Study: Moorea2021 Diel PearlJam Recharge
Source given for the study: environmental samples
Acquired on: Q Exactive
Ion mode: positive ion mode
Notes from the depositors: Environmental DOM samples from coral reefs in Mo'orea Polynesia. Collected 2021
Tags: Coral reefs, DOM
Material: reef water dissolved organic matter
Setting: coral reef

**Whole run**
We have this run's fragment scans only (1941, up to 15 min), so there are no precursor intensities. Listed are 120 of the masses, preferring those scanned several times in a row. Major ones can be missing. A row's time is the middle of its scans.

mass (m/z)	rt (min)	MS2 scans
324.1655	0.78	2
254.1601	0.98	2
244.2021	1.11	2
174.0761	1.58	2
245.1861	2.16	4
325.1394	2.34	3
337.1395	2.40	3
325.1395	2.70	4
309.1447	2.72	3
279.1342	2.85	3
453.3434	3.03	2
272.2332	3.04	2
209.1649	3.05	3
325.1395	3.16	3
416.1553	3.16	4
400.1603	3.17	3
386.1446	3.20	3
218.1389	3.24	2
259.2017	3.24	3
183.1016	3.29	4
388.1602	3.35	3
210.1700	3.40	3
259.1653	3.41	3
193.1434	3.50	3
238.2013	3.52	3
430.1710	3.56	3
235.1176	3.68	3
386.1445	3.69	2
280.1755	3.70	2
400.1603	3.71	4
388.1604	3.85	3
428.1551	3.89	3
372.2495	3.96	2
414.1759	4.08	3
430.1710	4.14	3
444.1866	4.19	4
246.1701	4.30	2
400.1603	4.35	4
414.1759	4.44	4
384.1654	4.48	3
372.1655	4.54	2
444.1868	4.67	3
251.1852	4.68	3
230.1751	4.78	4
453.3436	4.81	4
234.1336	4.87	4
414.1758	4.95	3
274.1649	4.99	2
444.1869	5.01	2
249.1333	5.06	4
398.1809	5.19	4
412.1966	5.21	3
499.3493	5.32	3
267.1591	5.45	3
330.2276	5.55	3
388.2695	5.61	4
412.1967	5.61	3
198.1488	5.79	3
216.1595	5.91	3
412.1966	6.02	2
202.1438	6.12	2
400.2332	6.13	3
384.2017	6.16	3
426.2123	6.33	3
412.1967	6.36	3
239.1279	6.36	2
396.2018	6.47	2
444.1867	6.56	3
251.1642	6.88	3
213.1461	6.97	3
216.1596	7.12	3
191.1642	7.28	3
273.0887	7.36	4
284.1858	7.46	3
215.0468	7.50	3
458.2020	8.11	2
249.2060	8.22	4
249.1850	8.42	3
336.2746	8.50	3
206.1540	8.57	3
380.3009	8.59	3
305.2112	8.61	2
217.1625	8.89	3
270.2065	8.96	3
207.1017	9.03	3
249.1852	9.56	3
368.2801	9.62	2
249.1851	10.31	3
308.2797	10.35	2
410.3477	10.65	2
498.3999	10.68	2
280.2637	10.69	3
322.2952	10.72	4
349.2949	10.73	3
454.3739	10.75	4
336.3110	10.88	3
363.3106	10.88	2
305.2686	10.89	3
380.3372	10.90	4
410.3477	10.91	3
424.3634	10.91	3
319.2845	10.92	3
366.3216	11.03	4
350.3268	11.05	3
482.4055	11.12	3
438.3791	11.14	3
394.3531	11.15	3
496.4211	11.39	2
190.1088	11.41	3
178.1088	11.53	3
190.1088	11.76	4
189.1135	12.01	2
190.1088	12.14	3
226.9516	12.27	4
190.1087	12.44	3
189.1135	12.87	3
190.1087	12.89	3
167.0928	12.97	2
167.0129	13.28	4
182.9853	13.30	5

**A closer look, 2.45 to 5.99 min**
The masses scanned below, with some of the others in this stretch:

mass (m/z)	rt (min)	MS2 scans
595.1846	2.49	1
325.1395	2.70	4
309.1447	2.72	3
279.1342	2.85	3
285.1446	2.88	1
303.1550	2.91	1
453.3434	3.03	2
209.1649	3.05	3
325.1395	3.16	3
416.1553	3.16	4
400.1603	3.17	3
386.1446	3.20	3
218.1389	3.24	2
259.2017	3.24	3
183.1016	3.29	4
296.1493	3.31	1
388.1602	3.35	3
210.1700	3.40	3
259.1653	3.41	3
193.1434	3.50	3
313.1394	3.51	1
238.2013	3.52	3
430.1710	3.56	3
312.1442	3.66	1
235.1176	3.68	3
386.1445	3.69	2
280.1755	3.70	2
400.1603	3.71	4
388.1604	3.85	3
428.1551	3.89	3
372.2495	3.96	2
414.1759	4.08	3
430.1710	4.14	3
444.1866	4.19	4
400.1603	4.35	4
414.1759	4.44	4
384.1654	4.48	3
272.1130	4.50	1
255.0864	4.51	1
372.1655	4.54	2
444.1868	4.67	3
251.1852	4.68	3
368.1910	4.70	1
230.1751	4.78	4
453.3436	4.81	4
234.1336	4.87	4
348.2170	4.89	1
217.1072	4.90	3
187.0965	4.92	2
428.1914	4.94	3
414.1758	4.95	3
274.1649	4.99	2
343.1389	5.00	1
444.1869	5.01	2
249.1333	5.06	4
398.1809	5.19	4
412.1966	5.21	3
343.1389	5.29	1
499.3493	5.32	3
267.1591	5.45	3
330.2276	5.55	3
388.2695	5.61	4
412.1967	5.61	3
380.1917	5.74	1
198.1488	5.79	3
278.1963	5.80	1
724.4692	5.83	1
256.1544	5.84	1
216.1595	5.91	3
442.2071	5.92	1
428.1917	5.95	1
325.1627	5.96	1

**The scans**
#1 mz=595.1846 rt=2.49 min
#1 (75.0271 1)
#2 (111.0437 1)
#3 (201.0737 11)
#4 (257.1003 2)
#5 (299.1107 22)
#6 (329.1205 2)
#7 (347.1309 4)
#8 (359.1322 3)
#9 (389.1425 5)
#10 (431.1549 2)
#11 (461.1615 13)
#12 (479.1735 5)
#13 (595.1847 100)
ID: C22H36NaO17+; most likely C22H36O17 as [M+Na]+. No structure assigned. Likely class: Organooxygen compounds.
Peak assignments:
595.1847: C22H36NaO17+ precursor
479.1735: C18H32NaO13+ (C4H4O4 lost)
431.1549: C19H27O11+
389.1425: C15H26NaO10+
359.1322: C14H24NaO9+
347.1309: C13H24NaO9+
329.1205: C13H22NaO8+
299.1107: C12H20NaO7+
257.1003: C10H18NaO6+
201.0737: C7H14NaO5+
111.0437: C6H7O2+

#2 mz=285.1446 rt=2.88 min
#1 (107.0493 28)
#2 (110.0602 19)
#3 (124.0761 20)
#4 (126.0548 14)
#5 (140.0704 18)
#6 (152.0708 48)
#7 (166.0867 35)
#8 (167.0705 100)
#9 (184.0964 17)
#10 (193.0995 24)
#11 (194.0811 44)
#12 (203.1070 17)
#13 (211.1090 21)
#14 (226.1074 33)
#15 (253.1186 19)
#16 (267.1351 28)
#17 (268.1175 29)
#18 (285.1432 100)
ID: The ion is C13H21N2O5+.
Peak assignments:
285.1432: C13H21N2O5+ precursor
268.1175: C13H18NO5+ (NH3 lost)
267.1351: C13H19N2O4+ (H2O lost)
253.1186: C12H17N2O4+ (CH4O lost)
226.1074: C11H16NO4+ (C2H5NO lost)
194.0811: C10H12NO3+ (C3H9NO2 lost)
184.0964: C9H14NO3+ (C4H7NO2 lost)
167.0705: C9H11O3+ (C4H10N2O2 lost)
166.0867: C9H12NO2+ (C4H9NO3 lost)
152.0708: C8H10NO2+ (C5H11NO3 lost)
140.0704: C7H10NO2+ (C6H11NO3 lost)
126.0548: C6H8NO2+ (C7H13NO3 lost)
124.0761: C7H10NO+ (C6H11NO4 lost)
110.0602: C6H8NO+ (C7H13NO4 lost)
107.0493: C7H7O+ (C6H14N2O4 lost)

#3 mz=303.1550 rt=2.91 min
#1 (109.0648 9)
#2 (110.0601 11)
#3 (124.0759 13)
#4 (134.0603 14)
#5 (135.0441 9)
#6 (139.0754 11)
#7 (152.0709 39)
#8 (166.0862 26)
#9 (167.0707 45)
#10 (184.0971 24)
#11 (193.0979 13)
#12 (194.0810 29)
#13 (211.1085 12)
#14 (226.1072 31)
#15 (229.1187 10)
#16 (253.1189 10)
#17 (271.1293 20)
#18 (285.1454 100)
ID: C13H23N2O6+; most likely C13H22N2O6 as [M+H]+. No structure assigned.
Peak assignments:
285.1454: C13H21N2O5+ (H2O lost)
271.1293: C12H19N2O5+ (CH4O lost)
253.1189: C12H17N2O4+
229.1187: C10H17N2O4+ (C3H6O2 lost)
226.1072: C11H16NO4+ (C2H7NO2 lost)
211.1085: C10H15N2O3+ (C3H8O3 lost)
194.0810: C10H12NO3+
193.0979: C10H13N2O2+
184.0971: C9H14NO3+ (C4H9NO3 lost)
167.0707: C9H11O3+ (C4H12N2O3 lost)
166.0862: C9H12NO2+ (C4H11NO4 lost)
152.0709: C8H10NO2+ (C5H13NO4 lost)
139.0754: C8H11O2+ (C5H12N2O4 lost)
135.0441: C8H7O2+
134.0603: C8H8NO+
124.0759: C7H10NO+ (C6H13NO5 lost)
110.0601: C6H8NO+ (C7H15NO5 lost)
109.0648: C7H9O+ (C6H14N2O5 lost)

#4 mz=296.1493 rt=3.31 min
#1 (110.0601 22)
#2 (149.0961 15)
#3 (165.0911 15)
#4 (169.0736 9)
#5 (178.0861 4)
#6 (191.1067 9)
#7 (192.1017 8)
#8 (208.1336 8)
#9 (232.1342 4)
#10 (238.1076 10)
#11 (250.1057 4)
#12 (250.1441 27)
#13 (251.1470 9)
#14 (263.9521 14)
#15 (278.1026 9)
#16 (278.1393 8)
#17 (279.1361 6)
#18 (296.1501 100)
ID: C15H22NO5+; most likely C15H21NO5 as [M+H]+. No structure assigned.
Peak assignments:
296.1501: C15H22NO5+ precursor
278.1393: C15H20NO4+ (H2O lost)
250.1441: C14H20NO3+ (CH2O2 lost)
238.1076: C12H16NO4+ (C3H6O lost)
232.1342: C14H18NO2+ (CH2O2 + H2O lost)
208.1336: C12H18NO2+ (C3H4O3 lost)
192.1017: C11H14NO2+ (C4H8O3 lost)
191.1067: C12H15O2+ (C3H7NO3 lost)
178.0861: C10H12NO2+ (C5H10O3 lost)
169.0736: C8H11NO3+•
165.0911: C10H13O2+ (C5H9NO3 lost)
149.0961: C10H13O+ (C5H9NO4 lost)
110.0601: C6H8NO+ (C9H14O4 lost)

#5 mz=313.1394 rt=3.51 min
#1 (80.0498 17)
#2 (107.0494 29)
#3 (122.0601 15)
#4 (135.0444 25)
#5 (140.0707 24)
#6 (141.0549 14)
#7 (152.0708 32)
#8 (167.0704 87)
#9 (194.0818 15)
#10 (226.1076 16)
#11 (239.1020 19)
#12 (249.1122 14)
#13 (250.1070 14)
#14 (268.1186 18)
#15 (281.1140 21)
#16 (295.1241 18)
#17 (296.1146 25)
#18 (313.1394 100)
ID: The ion is C14H21N2O6+.
Peak assignments:
313.1394: C14H21N2O6+ precursor
281.1140: C13H17N2O5+ (CH4O lost)
268.1186: C13H18NO5+ (CH3NO lost)
250.1070: C13H16NO4+ (CH5NO2 lost)
239.1020: C11H15N2O4+ (C3H6O2 lost)
226.1076: C11H16NO4+ (C3H5NO2 lost)
194.0818: C10H12NO3+ (C4H9NO3 lost)
167.0704: C9H11O3+ (C5H10N2O3 lost)
152.0708: C8H10NO2+ (C6H11NO4 lost)
141.0549: C7H9O3+ (C7H12N2O3 lost)
140.0707: C7H10NO2+ (C7H11NO4 lost)
135.0444: C8H7O2+ (C6H14N2O4 lost)
122.0601: C7H8NO+ (C7H13NO5 lost)
107.0494: C7H7O+
80.0498: C5H6N+

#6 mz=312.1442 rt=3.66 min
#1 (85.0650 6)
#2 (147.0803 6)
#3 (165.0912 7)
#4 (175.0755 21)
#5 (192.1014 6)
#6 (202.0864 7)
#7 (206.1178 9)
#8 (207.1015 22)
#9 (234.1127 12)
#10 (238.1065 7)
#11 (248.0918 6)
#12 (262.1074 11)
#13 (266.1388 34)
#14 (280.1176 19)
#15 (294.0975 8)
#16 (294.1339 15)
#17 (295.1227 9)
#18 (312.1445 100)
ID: C15H22NO6+; most likely C15H21NO6 as [M+H]+. No structure assigned.
Peak assignments:
312.1445: C15H22NO6+ precursor
294.1339: C15H20NO5+ (H2O lost)
280.1176: C14H18NO5+ (CH4O lost)
266.1388: C14H20NO4+ (CH2O2 lost)
262.1074: C14H16NO4+
248.0918: C13H14NO4+
234.1127: C13H16NO3+ (C2H6O3 lost)
207.1015: C12H15O3+ (C3H7NO3 lost)
206.1178: C12H16NO2+ (C3H6O4 lost)
202.0864: C12H12NO2+
192.1014: C11H14NO2+ (C4H8O4 lost)
175.0755: C11H11O2+ (C4H11NO4 lost)
165.0912: C10H13O2+ (C5H9NO4 lost)
147.0803: C10H11O+ (C5H11NO5 lost)
85.0650: C5H9O+
Ranked candidates for C15H21NO6 [M+H]+:
Domoic acid, CC(=CC=CC(C)C(=O)O)C1CNC(C(=O)O)C1CC(=O)O, p=0.21
something else, p=0.79

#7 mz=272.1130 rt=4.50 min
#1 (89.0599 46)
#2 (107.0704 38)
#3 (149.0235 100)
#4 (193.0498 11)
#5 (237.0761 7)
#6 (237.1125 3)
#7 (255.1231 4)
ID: The ion is C12H18NO6+. Likely class: Benzene and substituted derivatives.
Peak assignments:
237.0761: C12H13O5+ (H2O + NH3 lost)
193.0498: C10H9O4+
149.0235: C8H5O3+
107.0704: C4H11O3+ (C8H7NO3 lost)
89.0599: C4H9O2+ (C8H9NO4 lost)

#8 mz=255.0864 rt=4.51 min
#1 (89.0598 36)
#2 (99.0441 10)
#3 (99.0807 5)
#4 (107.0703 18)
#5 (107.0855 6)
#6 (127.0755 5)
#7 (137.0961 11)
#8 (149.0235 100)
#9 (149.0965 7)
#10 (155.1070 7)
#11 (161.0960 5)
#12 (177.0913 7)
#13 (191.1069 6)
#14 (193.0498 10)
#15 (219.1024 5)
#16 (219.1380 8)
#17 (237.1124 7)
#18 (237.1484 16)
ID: [M+H]+ of C12H14O6; best candidate, uncertain: 2-[2-(2-hydroxyethoxy)ethoxycarbonyl]benzoic acid, O=C(O)c1ccccc1C(=O)OCCOCCO.
Peak assignments:
193.0498: C10H9O4+ (C2H6O2 lost)
177.0913: C11H13O2+ (CH2O4 lost)
155.1070: C9H15O2+ (C3O4 lost)
149.0965: C10H13O+ (C2H2O5 lost)
149.0235: C8H5O3+ (C4H10O3 lost)
137.0961: C9H13O+ (C3H2O5 lost)
127.0755: C7H11O2+ (C5H4O4 lost)
107.0855: C8H11+ (C4H4O6 lost)
107.0703: C4H11O3+ (C8H4O3 lost)
99.0807: C6H11O+ (C6H4O5 lost)
99.0441: C5H7O2+ (C7H8O4 lost)
89.0598: C4H9O2+ (C8H6O4 lost)
Ranked candidates for C12H14O6 [M+H]+:
2-[2-(2-hydroxyethoxy)ethoxycarbonyl]benzoic acid, O=C(O)c1ccccc1C(=O)OCCOCCO, p=0.53
bis(2-hydroxyethyl) benzene-1,2-dicarboxylate, O=C(OCCO)c1ccccc1C(=O)OCCO, p=0.05
something else, p=0.42

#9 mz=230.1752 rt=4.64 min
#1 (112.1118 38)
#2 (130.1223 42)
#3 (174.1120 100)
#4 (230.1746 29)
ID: Likely Icaridin, CCC(C)OC(=O)N1CCCCC1CCO (C12H23NO3, [M+H]+). Likely class: Piperidines.
Peak assignments:
230.1746: C12H24NO3+ precursor
174.1120: C8H16NO3+ from *OC(=O)N1CCCCC1CCO
130.1223: C7H16NO+ from *N1CCCCC1CCO
112.1118: C7H14N+ (C5H10O3 lost)
Ranked candidates for C12H23NO3 [M+H]+:
Icaridin, CCC(C)OC(=O)N1CCCCC1CCO, p=0.81
something else, p=0.19

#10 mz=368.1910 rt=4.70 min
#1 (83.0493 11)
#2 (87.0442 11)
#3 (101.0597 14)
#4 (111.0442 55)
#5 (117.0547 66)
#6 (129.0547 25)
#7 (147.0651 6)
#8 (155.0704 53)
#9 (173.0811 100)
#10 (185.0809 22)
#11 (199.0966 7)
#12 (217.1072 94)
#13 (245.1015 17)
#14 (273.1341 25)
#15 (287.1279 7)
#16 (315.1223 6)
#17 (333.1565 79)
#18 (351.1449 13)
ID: C15H30NO9+; most likely C15H26O9 as [M+NH4]+. No structure assigned. Likely class: Glycerolipids.
Peak assignments:
273.1341: C13H21O6+
217.1072: C10H17O5+ (C5H13NO4 lost)
199.0966: C10H15O4+
185.0809: C9H13O4+
173.0811: C8H13O4+ (C7H17NO5 lost)
155.0704: C8H11O3+
147.0651: C6H11O4+
129.0547: C6H9O3+
117.0547: C5H9O3+
111.0442: C6H7O2+
101.0597: C5H9O2+
87.0442: C4H7O2+
83.0493: C5H7O+

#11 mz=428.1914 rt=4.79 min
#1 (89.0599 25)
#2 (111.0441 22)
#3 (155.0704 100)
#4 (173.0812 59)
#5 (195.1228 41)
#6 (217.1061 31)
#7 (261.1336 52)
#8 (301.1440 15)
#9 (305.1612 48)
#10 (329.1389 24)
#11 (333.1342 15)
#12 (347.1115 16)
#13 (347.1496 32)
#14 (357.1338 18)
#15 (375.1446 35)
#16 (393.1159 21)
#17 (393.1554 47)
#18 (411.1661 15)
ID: C20H30NO9+; most likely C20H26O9 as [M+NH4]+. No structure assigned. This scan alone may not settle the call.
Peak assignments:
411.1661: C20H27O9+ (NH3 lost)
393.1554: C20H25O8+ (H2O + NH3 lost)
375.1446: C20H23O7+ (2 H2O + NH3 lost)
357.1338: C20H21O6+
347.1496: C19H23O6+
333.1342: C18H21O6+
329.1389: C19H21O5+
301.1440: C18H21O4+
261.1336: C12H21O6+ (C8H9NO3 lost)
195.1228: C8H19O5+
173.0812: C8H13O4+
155.0704: C8H11O3+
111.0441: C6H7O2+
89.0599: C4H9O2+

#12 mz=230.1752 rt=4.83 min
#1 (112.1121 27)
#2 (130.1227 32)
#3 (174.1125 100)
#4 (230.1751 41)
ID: Likely Icaridin, CCC(C)OC(=O)N1CCCCC1CCO (C12H23NO3, [M+H]+). Likely class: Piperidines.
Peak assignments:
230.1751: C12H24NO3+ precursor
174.1125: C8H16NO3+ from *OC(=O)N1CCCCC1CCO
130.1227: C7H16NO+ from *N1CCCCC1CCO
112.1121: C7H14N+ (C5H10O3 lost)
Ranked candidates for C12H23NO3 [M+H]+:
Icaridin, CCC(C)OC(=O)N1CCCCC1CCO, p=0.81
something else, p=0.19

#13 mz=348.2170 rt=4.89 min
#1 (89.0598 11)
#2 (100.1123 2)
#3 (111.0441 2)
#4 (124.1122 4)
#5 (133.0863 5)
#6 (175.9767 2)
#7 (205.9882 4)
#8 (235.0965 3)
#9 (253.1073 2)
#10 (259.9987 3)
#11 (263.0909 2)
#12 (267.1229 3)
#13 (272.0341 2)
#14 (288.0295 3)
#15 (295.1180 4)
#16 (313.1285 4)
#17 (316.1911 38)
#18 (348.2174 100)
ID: The ion is C20H30NO4+.
Peak assignments:
348.2174: C20H30NO4+ precursor
316.1911: C19H26NO3+ (CH4O lost)
235.0965: C13H15O4+ (C7H15N lost)
124.1122: C8H14N+
111.0441: C6H7O2+
100.1123: C6H14N+

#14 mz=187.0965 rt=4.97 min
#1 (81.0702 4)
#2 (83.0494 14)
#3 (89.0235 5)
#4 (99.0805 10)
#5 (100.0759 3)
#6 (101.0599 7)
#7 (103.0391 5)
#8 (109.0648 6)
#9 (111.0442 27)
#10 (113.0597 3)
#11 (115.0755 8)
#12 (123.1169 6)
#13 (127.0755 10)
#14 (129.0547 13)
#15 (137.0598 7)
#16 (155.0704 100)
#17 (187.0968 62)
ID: The ion is C9H15O4+.
Peak assignments:
187.0968: C9H15O4+ precursor
155.0704: C8H11O3+ (CH4O lost)
137.0598: C8H9O2+
129.0547: C6H9O3+ (C3H6O lost)
127.0755: C7H11O2+ (C2H4O2 lost)
115.0755: C6H11O2+ (C3H4O2 lost)
111.0442: C6H7O2+ (C3H8O2 lost)
109.0648: C7H9O+ (C2H6O3 lost)
103.0391: C4H7O3+ (C5H8O lost)
101.0599: C5H9O2+ (C4H6O2 lost)
99.0805: C6H11O+ (C3H4O3 lost)
89.0235: C3H5O3+ (C6H10O lost)
83.0494: C5H7O+ (C4H8O3 lost)
81.0702: C6H9+ (C3H6O4 lost)

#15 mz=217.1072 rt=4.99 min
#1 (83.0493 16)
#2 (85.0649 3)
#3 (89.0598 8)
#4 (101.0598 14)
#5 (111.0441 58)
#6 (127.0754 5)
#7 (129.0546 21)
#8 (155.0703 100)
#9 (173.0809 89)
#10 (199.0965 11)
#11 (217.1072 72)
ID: The ion is C10H17O5+. Possibly formed in the source.
Peak assignments:
217.1072: C10H17O5+ precursor
199.0965: C10H15O4+ (H2O lost)
173.0809: C8H13O4+ (C2H4O lost)
155.0703: C8H11O3+ (C2H6O2 lost)
129.0546: C6H9O3+ (C4H8O2 lost)
127.0754: C7H11O2+ (C3H6O3 lost)
111.0441: C6H7O2+ (C4H10O3 lost)
101.0598: C5H9O2+ (C5H8O3 lost)
89.0598: C4H9O2+ (C6H8O3 lost)
83.0493: C5H7O+ (C5H10O4 lost)

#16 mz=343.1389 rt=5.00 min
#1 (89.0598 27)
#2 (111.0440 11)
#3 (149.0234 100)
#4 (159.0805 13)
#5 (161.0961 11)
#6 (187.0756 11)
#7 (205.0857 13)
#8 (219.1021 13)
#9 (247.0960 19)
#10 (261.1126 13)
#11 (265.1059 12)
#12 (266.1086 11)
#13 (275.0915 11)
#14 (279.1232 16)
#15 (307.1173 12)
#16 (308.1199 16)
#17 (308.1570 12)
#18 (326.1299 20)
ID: C16H23O8+; most likely C16H22O8 as [M+H]+. No structure assigned.
Peak assignments:
307.1173: C16H19O6+ (2 H2O lost)
279.1232: C15H19O5+ (CH2O2 + H2O lost)
275.0915: C15H15O5+
261.1126: C15H17O4+
247.0960: C14H15O4+
219.1021: C13H15O3+ (C3H8O5 lost)
205.0857: C12H13O3+ (C4H10O5 lost)
187.0756: C12H11O2+
161.0961: C11H13O+ (C5H10O7 lost)
159.0805: C11H11O+ (C5H12O7 lost)
149.0234: C8H5O3+ (C8H18O5 lost)
111.0440: C6H7O2+
89.0598: C4H9O2+

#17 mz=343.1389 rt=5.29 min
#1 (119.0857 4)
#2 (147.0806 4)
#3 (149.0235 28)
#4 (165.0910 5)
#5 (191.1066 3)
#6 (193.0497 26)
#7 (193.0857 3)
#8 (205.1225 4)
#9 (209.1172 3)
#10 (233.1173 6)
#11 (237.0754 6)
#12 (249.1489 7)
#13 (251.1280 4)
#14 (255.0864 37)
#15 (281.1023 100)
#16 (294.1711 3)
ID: The ion is C16H23O8+. Likely class: Benzene and substituted derivatives.
Peak assignments:
281.1023: C14H17O6+ (C2H6O2 lost)
255.0864: C12H15O6+ (C4H8O2 lost)
251.1280: C14H19O4+ (C2H4O4 lost)
237.0754: C12H13O5+ (C4H10O3 lost)
233.1173: C14H17O3+ (C2H6O5 lost)
193.0497: C10H9O4+ (C6H14O4 lost)
165.0910: C10H13O2+ (C6H10O6 lost)
149.0235: C8H5O3+ (C8H18O5 lost)
147.0806: C10H11O+ (C6H12O7 lost)
119.0857: C9H11+

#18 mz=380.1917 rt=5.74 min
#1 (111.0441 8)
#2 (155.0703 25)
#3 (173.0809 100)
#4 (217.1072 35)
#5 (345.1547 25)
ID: Likely O=C(O)CCCCC(=O)OCCOCCOC(=O)CCCCC(=O)O (C16H26O9, [M+NH4]+). Likely class: Carboxylic acids and derivatives.
Peak assignments:
345.1547: C16H25O8+ (H2O + NH3 lost)
217.1072: C10H17O5+ from *CCOCCOC(=O)CCCCC(=O)O
173.0809: C8H13O4+ from *CCOC(=O)CCCCC(=O)O
155.0703: C8H11O3+
111.0441: C6H7O2+
Ranked candidates for C16H26O9 [M+NH4]+:
O=C(O)CCCCC(=O)OCCOCCOC(=O)CCCCC(=O)O, p=0.79
something else, p=0.21

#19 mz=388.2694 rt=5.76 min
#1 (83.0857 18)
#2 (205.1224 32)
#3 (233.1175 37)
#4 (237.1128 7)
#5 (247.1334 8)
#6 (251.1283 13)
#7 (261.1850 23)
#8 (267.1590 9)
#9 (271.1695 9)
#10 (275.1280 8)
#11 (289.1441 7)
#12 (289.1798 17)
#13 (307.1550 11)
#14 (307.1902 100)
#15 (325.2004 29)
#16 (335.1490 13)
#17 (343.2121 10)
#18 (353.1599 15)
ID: C20H38NO6+; most likely C20H34O6 as [M+NH4]+. No structure assigned.
Peak assignments:
343.2121: C18H31O6+ (C2H7N lost)
325.2004: C18H29O5+
307.1902: C18H27O4+
289.1798: C18H25O3+
271.1695: C18H23O2+
261.1850: C17H25O2+
205.1224: C13H17O2+
83.0857: C6H11+

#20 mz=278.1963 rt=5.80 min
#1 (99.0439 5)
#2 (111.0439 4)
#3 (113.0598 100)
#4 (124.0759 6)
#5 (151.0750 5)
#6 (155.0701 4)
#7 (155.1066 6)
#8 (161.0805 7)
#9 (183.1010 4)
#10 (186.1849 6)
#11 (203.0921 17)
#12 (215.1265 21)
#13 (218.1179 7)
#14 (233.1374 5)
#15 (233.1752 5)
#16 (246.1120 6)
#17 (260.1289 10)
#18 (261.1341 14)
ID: C13H28NO5+; most likely C13H24O5 as [M+NH4]+. No structure assigned. This scan alone may not settle the call.
Peak assignments:
233.1752: C12H25O4+ (CH3NO lost)
186.1849: C11H24NO+ (C2H4O4 lost)
183.1010: C10H15O3+
161.0805: C7H13O4+ (C6H15NO lost)
151.0750: C9H11O2+
113.0598: C6H9O2+
111.0439: C6H7O2+
99.0439: C5H7O2+

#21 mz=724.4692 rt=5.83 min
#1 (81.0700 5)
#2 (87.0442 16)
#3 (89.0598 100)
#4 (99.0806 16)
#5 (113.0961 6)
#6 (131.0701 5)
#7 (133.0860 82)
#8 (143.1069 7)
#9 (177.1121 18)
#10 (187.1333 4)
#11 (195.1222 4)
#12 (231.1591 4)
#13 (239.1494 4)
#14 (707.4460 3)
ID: Tentative composition C32H70NO16+.
Peak assignments:
239.1494: C10H23O6+
231.1591: C12H23O4+
195.1222: C8H19O5+
187.1333: C10H19O3+
177.1121: C8H17O4+
143.1069: C8H15O2+
133.0860: C6H13O3+
131.0701: C6H11O3+
113.0961: C7H13O+
99.0806: C6H11O+
89.0598: C4H9O2+
87.0442: C4H7O2+
81.0700: C6H9+
Ranked candidates for C32H66O16 [M+NH4]+:
OCCOCCOCCOCCOCCOCCOCCOCCCCOCCOCCOCCOCCOCCOCCOCCO (in silico), p=0.11
CCOCCOCCOCCOCCOCCOCCOCCOCCOCCOCCOCCOCCOCCOCCOCCO, p=0.04
something else, p=0.85

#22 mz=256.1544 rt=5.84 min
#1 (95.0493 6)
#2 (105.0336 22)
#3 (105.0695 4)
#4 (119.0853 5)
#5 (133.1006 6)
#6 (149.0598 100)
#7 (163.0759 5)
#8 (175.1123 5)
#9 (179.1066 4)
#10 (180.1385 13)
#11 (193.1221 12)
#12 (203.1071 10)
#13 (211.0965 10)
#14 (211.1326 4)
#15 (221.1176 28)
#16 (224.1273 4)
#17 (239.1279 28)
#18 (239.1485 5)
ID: C13H22NO4+; most likely C13H18O4 as [M+NH4]+. No structure assigned.
Peak assignments:
239.1279: C13H19O4+ (NH3 lost)
221.1176: C13H17O3+ (H2O + NH3 lost)
211.0965: C11H15O4+ (C2H7N lost)
203.1071: C13H15O2+ (2 H2O + NH3 lost)
193.1221: C12H17O2+ (CH5NO2 lost)
180.1385: C11H18NO+ (C2H4O3 lost)
179.1066: C11H15O2+ (C2H7NO2 lost)
175.1123: C12H15O+
163.0759: C10H11O2+
133.1006: C10H13+ (C3H9NO4 lost)
119.0853: C9H11+ (C4H11NO4 lost)
105.0336: C7H5O+
95.0493: C6H7O+ (C7H15NO3 lost)
Ranked candidates for C13H18O4 [M+NH4]+:
2-(2-ethoxyethoxy)ethyl benzoate, CCOCCOCCOC(=O)c1ccccc1, p=0.32
something else, p=0.68

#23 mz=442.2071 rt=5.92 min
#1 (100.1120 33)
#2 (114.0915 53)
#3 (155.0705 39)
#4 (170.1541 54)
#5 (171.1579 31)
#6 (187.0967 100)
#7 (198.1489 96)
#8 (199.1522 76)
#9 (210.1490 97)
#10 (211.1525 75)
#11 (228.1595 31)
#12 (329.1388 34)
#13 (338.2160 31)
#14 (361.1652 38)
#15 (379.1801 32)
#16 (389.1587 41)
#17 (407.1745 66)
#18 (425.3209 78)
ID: The ion is C21H32NO9+. This scan alone may not settle the call.
Peak assignments:
389.1587: C21H25O7+ (2 H2O + NH3 lost)
361.1652: C20H25O6+
329.1388: C19H21O5+
228.1595: C12H22NO3+
210.1490: C12H20NO2+
198.1489: C11H20NO2+
187.0967: C9H15O4+
170.1541: C10H20NO+
155.0705: C8H11O3+

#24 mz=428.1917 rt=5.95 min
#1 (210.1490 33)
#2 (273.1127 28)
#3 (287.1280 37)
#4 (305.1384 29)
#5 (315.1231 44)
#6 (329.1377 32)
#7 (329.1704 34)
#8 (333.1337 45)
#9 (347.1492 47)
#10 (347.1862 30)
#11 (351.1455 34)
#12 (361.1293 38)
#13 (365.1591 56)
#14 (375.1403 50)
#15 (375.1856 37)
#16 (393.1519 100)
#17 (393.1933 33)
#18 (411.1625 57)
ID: The ion is C20H30NO9+.
Peak assignments:
365.1591: C19H25O7+ (CH5NO2 lost)
361.1293: C19H21O7+
351.1455: C18H23O7+ (C2H7NO2 lost)
347.1492: C19H23O6+
333.1337: C18H21O6+
329.1377: C19H21O5+
315.1231: C18H19O5+
305.1384: C17H21O5+ (C3H9NO4 lost)
287.1280: C17H19O4+
210.1490: C12H20NO2+

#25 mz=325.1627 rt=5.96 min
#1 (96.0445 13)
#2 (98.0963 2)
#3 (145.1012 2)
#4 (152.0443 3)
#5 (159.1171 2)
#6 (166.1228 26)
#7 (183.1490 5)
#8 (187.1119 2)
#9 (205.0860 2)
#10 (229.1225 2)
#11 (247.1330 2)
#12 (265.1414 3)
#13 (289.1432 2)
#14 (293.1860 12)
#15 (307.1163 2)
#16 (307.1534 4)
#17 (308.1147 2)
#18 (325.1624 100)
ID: Tentative composition C15H26NaO6+. The call may need more than this one scan.

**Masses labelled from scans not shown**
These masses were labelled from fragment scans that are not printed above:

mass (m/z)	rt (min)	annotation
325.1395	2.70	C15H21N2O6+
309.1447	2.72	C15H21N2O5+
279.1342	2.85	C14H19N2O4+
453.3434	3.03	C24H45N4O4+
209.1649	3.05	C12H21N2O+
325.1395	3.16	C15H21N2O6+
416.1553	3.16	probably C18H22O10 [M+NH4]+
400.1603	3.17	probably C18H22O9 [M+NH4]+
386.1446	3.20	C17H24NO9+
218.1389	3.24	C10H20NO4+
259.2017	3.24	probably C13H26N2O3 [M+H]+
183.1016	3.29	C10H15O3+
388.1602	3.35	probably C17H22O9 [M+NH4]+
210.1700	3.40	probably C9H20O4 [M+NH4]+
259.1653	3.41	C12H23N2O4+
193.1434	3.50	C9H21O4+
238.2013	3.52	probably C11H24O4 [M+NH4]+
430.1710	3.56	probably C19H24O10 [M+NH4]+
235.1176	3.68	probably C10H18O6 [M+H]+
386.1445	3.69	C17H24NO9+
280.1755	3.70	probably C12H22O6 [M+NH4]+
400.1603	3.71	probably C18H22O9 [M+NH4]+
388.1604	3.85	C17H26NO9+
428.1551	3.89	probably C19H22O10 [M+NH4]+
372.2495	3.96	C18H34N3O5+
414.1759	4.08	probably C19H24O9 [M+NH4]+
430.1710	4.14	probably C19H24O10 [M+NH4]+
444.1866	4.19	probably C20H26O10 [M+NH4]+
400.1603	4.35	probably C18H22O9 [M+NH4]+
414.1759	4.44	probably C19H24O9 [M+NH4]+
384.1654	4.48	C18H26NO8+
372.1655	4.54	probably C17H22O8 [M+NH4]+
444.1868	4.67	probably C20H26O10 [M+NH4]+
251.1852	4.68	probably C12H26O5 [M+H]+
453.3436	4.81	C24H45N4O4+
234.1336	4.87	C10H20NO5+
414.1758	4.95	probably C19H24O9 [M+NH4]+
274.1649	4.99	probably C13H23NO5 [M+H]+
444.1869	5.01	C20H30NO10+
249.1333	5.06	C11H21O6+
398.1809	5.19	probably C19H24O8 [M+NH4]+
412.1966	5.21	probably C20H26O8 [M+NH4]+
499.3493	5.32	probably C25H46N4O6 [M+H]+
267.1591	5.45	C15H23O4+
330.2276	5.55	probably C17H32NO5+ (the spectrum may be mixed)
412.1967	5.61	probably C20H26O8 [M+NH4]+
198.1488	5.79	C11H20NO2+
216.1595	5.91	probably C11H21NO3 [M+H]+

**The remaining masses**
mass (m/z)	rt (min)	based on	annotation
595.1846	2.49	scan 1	probably C22H36O17 [M+Na]+
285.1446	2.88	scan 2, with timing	probably [M+H-H2O]+ of the molecule that gives 303.1550 (C13H22N2O6)
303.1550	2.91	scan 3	probably C13H22N2O6 [M+H]+
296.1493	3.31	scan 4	probably C15H21NO5 [M+H]+
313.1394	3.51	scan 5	C14H21N2O6+
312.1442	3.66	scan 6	probably C15H21NO6 [M+H]+
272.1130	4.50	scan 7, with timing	probably [M+NH4]+ of the molecule that gives 255.0864 (C12H14O6), usually a lab contaminant
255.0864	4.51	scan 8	tentatively 2-[2-(2-hydroxyethoxy)ethoxycarbonyl]benzoic acid, C12H14O6 [M+H]+, usually a lab contaminant
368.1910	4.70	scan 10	probably C15H26O9 [M+NH4]+
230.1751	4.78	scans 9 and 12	likely Icaridin, C12H23NO3 [M+H]+
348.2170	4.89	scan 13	C20H30NO4+
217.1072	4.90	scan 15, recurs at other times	C10H17O5+ (perhaps background, or a peak's tail)
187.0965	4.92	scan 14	C9H15O4+
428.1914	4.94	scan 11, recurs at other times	probably C20H26O9 [M+NH4]+ (perhaps background, or a peak's tail)
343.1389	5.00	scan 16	probably C16H22O8 [M+H]+
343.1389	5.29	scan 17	C16H23O8+
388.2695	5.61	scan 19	probably C20H34O6 [M+NH4]+
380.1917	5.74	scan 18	likely O=C(O)CCCCC(=O)OCCOCCOC(=O)CCCCC(=O)O, C16H26O9 [M+NH4]+, usually a lab contaminant
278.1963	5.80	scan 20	probably C13H24O5 [M+NH4]+
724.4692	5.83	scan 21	tentatively C32H70NO16+, in a PEG-type series, so probably a contaminant
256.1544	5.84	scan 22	probably C13H18O4 [M+NH4]+
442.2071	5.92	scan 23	probably C21H32NO9+
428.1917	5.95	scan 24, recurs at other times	C20H30NO9+ (perhaps background, or a peak's tail)
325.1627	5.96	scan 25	tentatively C15H26NaO6+

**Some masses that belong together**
- At 2.91 min, 2 masses probably come from one molecule, C13H22N2O6: 303.1550 [M+H]+ and 285.1446 [M+H-H2O]+.
- At 4.51 min, 2 masses probably come from one molecule, tentatively 2-[2-(2-hydroxyethoxy)ethoxycarbonyl]benzoic acid (C12H14O6), usually a lab contaminant: 255.0864 [M+H]+ and 272.1130 [M+NH4]+.